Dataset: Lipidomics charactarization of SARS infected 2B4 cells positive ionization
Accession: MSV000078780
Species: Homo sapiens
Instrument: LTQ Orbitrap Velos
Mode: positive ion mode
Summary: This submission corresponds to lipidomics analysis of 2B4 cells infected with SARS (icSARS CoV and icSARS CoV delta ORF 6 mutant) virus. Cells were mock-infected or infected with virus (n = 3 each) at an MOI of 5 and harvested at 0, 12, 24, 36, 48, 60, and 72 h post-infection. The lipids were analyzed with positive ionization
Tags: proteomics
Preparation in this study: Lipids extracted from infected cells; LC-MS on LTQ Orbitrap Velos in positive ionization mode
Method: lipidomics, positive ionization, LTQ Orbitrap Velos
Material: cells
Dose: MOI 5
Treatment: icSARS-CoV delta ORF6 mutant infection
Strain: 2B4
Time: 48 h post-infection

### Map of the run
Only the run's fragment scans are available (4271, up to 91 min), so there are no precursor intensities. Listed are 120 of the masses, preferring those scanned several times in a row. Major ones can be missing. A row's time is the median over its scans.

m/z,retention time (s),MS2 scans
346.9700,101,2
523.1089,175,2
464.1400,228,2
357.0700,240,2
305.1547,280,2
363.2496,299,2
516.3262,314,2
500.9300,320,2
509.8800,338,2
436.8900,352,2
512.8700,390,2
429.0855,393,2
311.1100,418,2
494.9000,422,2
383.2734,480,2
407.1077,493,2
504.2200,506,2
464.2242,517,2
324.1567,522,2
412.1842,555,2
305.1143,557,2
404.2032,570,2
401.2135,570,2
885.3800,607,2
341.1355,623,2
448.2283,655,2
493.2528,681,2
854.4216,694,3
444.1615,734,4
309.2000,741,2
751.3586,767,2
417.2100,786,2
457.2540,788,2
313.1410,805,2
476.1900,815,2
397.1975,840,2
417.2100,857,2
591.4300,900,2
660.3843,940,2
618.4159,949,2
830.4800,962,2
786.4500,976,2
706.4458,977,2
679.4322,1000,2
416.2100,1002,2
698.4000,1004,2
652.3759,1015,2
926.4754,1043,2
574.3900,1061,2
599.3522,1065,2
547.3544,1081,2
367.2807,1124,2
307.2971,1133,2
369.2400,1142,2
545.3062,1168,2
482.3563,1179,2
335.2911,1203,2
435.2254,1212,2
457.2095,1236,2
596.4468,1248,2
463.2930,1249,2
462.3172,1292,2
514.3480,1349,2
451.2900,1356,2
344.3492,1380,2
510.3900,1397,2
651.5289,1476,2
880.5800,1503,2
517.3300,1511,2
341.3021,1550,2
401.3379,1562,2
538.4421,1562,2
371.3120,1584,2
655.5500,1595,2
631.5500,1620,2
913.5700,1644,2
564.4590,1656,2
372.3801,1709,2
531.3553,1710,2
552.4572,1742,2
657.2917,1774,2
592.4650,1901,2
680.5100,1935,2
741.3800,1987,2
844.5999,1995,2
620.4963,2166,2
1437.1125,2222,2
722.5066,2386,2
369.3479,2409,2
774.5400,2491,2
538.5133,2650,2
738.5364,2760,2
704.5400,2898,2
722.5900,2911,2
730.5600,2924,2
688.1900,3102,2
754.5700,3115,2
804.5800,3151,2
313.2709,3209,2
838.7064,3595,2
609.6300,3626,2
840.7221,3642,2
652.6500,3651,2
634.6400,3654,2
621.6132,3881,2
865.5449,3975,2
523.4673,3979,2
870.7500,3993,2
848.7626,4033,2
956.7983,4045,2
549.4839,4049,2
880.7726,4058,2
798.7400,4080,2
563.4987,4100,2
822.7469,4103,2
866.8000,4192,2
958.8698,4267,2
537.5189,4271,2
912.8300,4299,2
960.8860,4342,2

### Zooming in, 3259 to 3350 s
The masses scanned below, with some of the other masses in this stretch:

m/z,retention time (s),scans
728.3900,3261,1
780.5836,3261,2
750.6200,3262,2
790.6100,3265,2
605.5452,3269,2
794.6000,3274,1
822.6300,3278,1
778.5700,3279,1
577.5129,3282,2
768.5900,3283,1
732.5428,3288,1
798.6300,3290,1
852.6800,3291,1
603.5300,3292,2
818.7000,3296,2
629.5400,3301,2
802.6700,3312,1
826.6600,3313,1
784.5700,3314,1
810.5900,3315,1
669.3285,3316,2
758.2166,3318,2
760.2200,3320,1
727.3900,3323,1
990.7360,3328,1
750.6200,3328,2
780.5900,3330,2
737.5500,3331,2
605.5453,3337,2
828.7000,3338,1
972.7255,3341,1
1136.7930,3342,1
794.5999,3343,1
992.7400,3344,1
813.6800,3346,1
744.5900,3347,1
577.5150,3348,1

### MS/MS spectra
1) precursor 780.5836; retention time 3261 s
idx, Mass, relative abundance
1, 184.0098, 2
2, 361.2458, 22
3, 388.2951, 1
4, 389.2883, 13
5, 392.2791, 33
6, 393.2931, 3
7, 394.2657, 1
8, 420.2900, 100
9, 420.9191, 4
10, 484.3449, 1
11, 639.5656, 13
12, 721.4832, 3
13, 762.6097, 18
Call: Likely the lipid PE O-40:5 (C45H82NO7P, [M+H]+). A better scan would help confirm this. Estimated probability 0.90.
Peak assignments: m/z 639.5656 C43H75O3+ (C2H8NO4P lost) | m/z 389.2883 C24H39NO3+•

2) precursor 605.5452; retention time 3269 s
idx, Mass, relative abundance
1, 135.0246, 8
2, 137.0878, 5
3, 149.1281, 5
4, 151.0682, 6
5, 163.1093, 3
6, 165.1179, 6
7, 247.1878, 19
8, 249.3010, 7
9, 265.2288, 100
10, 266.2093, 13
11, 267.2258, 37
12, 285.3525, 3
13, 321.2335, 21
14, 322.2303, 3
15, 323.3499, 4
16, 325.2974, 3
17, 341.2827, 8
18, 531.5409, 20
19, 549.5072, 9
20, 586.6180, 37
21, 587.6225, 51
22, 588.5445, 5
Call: Best ion formula, uncertain: C39H73O4+.

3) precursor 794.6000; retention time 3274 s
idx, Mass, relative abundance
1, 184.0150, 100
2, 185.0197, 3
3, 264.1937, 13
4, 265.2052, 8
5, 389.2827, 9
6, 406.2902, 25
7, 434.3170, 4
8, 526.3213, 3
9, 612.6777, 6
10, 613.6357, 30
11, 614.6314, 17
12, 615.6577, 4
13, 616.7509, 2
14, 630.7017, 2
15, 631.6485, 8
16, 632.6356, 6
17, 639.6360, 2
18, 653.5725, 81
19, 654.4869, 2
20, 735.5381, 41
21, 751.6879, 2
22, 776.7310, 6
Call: Best ion formula, uncertain: C46H85NO7P+. Estimated probability 0.58.
Peak assignments: m/z 264.1937 C16H26NO2+ | m/z 184.0150 C7H7NO3P+

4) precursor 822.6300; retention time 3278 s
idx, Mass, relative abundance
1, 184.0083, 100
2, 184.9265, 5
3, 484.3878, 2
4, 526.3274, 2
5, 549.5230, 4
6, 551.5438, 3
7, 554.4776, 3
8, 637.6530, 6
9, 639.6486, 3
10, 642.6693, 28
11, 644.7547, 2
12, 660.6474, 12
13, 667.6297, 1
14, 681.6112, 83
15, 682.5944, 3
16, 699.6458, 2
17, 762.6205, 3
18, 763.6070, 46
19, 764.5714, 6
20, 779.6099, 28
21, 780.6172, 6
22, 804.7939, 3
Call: Best ion formula, uncertain: C48H89NO7P+. A better scan would help confirm this.

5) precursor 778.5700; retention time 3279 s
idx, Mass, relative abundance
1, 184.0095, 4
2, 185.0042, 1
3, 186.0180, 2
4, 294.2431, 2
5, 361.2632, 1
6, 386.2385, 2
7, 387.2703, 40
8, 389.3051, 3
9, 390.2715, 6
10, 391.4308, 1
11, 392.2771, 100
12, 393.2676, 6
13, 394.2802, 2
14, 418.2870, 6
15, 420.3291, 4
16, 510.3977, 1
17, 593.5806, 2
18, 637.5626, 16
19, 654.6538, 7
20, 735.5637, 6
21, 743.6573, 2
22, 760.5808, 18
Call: Best ion formula, uncertain: C45H81NO7P+. A better scan would help confirm this. Estimated probability 0.64.
Peak assignments: m/z 735.5637 C44H80O6P+ (HNCO lost) | m/z 637.5626 C40H78O3P+ (C5H3NO4 lost) | m/z 392.2771 C23H38NO4+

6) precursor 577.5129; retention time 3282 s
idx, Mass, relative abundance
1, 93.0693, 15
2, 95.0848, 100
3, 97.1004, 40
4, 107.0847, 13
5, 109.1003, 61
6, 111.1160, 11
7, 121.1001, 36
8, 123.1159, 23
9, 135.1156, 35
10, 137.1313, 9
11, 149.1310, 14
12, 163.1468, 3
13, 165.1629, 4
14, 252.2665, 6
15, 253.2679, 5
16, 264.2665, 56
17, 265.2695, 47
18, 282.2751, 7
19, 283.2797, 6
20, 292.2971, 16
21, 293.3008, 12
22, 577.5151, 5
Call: Best ion formula, uncertain: C37H69O4+.
Peak assignments: m/z 577.5151 C37H69O4+ precursor | m/z 149.1310 C11H17+ | m/z 137.1313 C10H17+ | m/z 135.1156 C10H15+ | m/z 123.1159 C9H15+ | m/z 121.1001 C9H13+ | m/z 111.1160 C8H15+ | m/z 109.1003 C8H13+ | m/z 107.0847 C8H11+ | m/z 97.1004 C7H13+ | m/z 95.0848 C7H11+ | m/z 93.0693 C7H9+

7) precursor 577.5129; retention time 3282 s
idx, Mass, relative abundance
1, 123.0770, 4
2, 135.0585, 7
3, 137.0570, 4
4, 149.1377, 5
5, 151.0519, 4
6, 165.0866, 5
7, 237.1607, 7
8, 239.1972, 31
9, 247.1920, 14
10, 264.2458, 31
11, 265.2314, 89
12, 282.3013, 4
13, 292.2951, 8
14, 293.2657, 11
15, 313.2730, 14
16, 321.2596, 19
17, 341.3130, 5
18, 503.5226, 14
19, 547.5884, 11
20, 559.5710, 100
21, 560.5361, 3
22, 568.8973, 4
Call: The ion is C37H69O4+. A better scan would help confirm this.

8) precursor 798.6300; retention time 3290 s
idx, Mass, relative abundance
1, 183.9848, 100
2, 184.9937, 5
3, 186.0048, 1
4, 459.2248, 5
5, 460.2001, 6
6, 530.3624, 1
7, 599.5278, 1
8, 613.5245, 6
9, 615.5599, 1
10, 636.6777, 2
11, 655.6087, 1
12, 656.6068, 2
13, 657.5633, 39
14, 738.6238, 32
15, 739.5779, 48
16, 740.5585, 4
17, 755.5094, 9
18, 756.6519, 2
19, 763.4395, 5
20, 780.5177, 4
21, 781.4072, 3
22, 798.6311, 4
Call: Best ion formula, uncertain: C46H89NO7P+. A better scan would help confirm this. Some main peaks are unassigned, so the spectrum may be mixed.

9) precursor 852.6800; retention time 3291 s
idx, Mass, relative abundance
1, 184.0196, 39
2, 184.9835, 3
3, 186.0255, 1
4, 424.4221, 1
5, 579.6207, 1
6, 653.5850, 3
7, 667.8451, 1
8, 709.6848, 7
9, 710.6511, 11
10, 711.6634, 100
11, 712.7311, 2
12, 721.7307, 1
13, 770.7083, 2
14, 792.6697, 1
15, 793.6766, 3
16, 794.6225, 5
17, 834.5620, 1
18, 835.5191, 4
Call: Best ion formula, uncertain: C50H95NO7P+. A better scan would help confirm this.

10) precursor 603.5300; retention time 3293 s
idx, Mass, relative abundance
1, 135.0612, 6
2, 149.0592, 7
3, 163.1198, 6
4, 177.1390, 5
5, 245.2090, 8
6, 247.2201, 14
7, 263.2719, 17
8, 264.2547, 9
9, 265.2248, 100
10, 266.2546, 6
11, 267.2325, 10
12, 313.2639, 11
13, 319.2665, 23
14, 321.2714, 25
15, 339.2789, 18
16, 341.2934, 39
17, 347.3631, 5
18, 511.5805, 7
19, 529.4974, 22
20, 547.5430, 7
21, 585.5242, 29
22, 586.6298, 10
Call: Best ion formula, uncertain: C39H71O4+.

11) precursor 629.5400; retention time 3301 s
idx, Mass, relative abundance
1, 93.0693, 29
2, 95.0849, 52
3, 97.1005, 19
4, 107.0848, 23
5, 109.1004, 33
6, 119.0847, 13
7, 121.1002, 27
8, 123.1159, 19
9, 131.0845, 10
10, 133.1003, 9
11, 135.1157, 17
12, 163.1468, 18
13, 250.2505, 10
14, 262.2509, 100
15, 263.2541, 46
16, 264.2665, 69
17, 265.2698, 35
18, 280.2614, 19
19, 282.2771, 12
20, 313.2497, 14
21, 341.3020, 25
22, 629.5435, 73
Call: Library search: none. Ranked ion formulas (unconfirmed): C36H73N2O6+, score 0.40. By mass alone: 163.1468 C12H19+, 135.1157 C10H15+, 133.1003 C10H13+, 131.0845 C10H11+, 123.1159 C9H15+, 121.1002 C9H13+, 119.0847 C9H11+, 109.1004 C8H13+, 107.0848 C8H11+, 97.1005 C7H13+, 95.0849 C7H11+, 93.0693 C7H9+.

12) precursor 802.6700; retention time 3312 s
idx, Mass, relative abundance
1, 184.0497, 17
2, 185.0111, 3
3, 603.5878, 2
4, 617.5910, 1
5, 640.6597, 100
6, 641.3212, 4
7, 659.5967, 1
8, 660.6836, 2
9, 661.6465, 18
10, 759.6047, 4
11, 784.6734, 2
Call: Best ion formula, uncertain: C46H92NO9+. A better scan would help confirm this.

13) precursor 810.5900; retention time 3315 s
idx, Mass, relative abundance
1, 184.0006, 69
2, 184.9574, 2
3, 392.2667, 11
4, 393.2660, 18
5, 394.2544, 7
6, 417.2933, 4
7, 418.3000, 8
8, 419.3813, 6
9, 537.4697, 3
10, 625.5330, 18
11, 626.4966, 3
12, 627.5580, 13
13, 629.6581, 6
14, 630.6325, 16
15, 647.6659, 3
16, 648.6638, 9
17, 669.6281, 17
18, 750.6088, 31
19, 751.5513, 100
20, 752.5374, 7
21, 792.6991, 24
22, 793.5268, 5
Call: Best ion formula, uncertain: C46H85NO8P+. A better scan would help confirm this.

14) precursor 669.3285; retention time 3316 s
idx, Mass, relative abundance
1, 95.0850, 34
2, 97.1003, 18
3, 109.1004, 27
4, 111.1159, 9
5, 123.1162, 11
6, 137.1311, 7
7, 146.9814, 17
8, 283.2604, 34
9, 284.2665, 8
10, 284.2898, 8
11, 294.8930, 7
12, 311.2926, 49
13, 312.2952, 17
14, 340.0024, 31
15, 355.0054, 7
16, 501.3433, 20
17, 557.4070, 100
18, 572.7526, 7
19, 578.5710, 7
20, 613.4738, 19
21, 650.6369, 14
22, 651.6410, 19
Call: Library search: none. No confident formula. By mass alone: 137.1311 C10H17+, 123.1162 C9H15+, 111.1159 C8H15+, 109.1004 C8H13+, 97.1003 C7H13+, 95.0850 C7H11+.

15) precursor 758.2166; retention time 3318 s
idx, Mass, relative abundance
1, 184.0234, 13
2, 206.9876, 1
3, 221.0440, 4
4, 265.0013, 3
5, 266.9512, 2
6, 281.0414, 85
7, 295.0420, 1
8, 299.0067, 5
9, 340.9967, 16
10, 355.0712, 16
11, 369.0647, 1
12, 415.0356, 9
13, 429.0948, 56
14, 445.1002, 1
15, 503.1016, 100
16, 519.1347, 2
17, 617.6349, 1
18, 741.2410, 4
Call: Likely siloxane background ion. A better scan would help confirm this. Estimated probability 0.93.

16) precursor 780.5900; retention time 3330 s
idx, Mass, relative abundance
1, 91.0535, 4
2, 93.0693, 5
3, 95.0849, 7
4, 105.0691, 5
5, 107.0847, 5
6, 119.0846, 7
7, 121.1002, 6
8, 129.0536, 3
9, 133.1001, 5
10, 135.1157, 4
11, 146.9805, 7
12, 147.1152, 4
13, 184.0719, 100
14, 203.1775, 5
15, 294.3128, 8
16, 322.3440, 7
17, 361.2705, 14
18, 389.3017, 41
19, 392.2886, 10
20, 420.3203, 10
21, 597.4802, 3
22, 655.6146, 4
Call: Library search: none. No confident formula. By mass alone: 121.1002 C9H13+, 119.0846 C9H11+, 95.0849 C7H11+, 93.0693 C7H9+.

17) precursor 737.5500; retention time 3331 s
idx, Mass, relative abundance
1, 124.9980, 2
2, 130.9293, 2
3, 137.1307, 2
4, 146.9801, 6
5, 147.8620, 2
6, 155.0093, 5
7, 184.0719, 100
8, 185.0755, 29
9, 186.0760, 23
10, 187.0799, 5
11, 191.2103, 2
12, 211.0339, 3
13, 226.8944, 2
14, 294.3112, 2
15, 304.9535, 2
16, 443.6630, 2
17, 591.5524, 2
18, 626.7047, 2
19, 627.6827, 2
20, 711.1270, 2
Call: Tentatively the lipid SM 37:5;O2 (C42H77N2O6P, [M+H]+). A better scan would help confirm this. Estimated probability 0.65.
Peak assignments: m/z 184.0719 C5H15NO4P+ | m/z 155.0093 C3H8O5P+

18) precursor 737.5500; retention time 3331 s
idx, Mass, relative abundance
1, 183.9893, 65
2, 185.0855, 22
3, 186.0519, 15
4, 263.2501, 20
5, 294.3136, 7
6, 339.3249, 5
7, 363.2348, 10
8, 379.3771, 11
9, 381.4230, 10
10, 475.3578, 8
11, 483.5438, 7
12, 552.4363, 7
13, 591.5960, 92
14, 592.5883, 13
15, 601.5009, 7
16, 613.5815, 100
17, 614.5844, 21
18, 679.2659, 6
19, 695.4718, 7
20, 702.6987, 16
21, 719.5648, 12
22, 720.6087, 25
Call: Best ion formula, uncertain: C42H78N2O6P+. A better scan would help confirm this.

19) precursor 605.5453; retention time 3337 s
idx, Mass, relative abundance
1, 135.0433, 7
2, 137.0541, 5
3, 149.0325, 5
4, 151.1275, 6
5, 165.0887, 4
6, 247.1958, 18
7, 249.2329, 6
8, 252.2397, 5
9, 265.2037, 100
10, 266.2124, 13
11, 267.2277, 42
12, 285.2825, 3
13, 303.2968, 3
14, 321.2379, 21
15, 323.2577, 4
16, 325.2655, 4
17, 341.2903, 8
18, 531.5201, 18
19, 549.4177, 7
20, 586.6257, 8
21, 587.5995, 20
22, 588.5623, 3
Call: The ion is C39H73O4+. A better scan would help confirm this.

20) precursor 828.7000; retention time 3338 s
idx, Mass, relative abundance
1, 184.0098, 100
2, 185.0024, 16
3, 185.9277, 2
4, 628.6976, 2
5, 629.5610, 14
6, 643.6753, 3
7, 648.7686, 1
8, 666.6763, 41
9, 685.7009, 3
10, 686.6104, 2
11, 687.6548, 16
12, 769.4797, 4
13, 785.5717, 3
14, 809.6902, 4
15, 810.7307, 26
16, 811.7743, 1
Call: Best ion formula, uncertain: C52H94NO6+. A better scan would help confirm this. Some main peaks are unassigned, so the spectrum may be mixed.

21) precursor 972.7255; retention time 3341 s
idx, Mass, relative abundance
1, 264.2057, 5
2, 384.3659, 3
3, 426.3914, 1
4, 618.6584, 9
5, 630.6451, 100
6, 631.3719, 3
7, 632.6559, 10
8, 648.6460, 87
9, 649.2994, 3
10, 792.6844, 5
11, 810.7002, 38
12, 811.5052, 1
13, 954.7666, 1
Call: Best ion formula, uncertain: C54H102NO13+. A better scan would help confirm this.

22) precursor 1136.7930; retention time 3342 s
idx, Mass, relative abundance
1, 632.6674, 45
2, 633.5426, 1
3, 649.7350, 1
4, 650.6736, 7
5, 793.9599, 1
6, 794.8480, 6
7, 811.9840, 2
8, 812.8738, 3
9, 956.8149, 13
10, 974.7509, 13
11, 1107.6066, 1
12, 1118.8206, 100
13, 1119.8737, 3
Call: Best ion formula, uncertain: C60H114NO18+. A better scan would help confirm this. Some main peaks are unassigned, so the spectrum may be mixed.

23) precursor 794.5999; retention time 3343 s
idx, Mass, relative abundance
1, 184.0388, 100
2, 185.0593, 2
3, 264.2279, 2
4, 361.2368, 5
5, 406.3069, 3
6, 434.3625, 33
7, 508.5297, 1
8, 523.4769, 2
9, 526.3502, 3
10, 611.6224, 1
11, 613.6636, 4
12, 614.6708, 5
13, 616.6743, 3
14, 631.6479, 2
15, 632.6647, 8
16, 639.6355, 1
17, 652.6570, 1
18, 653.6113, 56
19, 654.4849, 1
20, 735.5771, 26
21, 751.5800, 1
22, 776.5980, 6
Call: Best ion formula, uncertain: C46H85NO7P+. A better scan would help confirm this.

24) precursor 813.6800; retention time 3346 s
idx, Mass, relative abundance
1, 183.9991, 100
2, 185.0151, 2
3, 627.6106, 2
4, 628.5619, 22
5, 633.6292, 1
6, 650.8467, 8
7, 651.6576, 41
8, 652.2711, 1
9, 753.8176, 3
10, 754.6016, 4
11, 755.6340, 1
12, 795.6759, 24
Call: Tentatively the lipid SM 42:2;O2 (C47H93N2O6P, [M+H]+). A better scan would help confirm this. Estimated probability 0.58.
Peak assignments: m/z 651.6576 C43H87O3+ (C4H7N2O3P lost) | m/z 183.9991 C3H7NO6P+

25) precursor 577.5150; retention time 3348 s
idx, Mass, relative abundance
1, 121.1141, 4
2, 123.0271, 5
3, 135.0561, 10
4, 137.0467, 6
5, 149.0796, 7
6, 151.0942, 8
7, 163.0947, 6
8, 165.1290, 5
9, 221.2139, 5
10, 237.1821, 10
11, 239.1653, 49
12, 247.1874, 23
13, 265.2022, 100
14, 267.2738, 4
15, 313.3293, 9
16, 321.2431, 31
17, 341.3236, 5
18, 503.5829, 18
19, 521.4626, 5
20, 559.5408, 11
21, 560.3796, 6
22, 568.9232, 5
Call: Best ion formula, uncertain: C37H69O4+. A better scan would help confirm this.

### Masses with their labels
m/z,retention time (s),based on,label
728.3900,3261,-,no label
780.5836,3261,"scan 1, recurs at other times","likely PE O-40:5, C45H82NO7P [M+H]+ (perhaps background, or a peak's tail)"
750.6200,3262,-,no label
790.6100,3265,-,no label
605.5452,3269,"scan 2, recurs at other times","tentatively C39H73O4+ (perhaps background, or a peak's tail)"
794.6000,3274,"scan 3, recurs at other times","tentatively C46H85NO7P+ (perhaps background, or a peak's tail)"
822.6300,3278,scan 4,tentatively C48H89NO7P+
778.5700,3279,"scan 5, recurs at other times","tentatively C45H81NO7P+ (perhaps background, or a peak's tail)"
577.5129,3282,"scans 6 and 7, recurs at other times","tentatively C37H69O4+ (perhaps background, or a peak's tail)"
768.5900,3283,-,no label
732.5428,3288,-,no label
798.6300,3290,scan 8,tentatively C46H89NO7P+ (the spectrum may be mixed)
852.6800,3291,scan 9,tentatively C50H95NO7P+
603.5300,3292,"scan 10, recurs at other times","tentatively C39H71O4+ (perhaps background, or a peak's tail)"
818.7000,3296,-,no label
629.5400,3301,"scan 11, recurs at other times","no label (perhaps background, or a peak's tail)"
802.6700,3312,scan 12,tentatively C46H92NO9+
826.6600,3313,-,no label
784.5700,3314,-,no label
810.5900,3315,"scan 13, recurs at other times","tentatively C46H85NO8P+ (perhaps background, or a peak's tail)"
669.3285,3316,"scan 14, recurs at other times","no label (perhaps background, or a peak's tail)"
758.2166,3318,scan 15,probably a siloxane background ion
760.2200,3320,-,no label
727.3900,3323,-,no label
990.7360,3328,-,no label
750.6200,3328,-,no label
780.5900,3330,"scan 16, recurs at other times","no label (perhaps background, or a peak's tail)"
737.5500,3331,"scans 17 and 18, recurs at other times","tentatively SM 37:5;O2, C42H77N2O6P [M+H]+ (perhaps background, or a peak's tail)"
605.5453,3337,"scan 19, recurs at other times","probably C39H73O4+ (perhaps background, or a peak's tail)"
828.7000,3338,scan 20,tentatively C52H94NO6+ (the spectrum may be mixed)
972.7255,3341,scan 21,tentatively C54H102NO13+
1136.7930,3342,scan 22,tentatively C60H114NO18+ (the spectrum may be mixed)
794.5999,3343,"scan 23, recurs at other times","tentatively C46H85NO7P+ (perhaps background, or a peak's tail)"
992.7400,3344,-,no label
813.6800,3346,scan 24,"tentatively SM 42:2;O2, C47H93N2O6P [M+H]+"
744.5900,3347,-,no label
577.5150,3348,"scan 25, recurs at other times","tentatively C37H69O4+ (perhaps background, or a peak's tail)"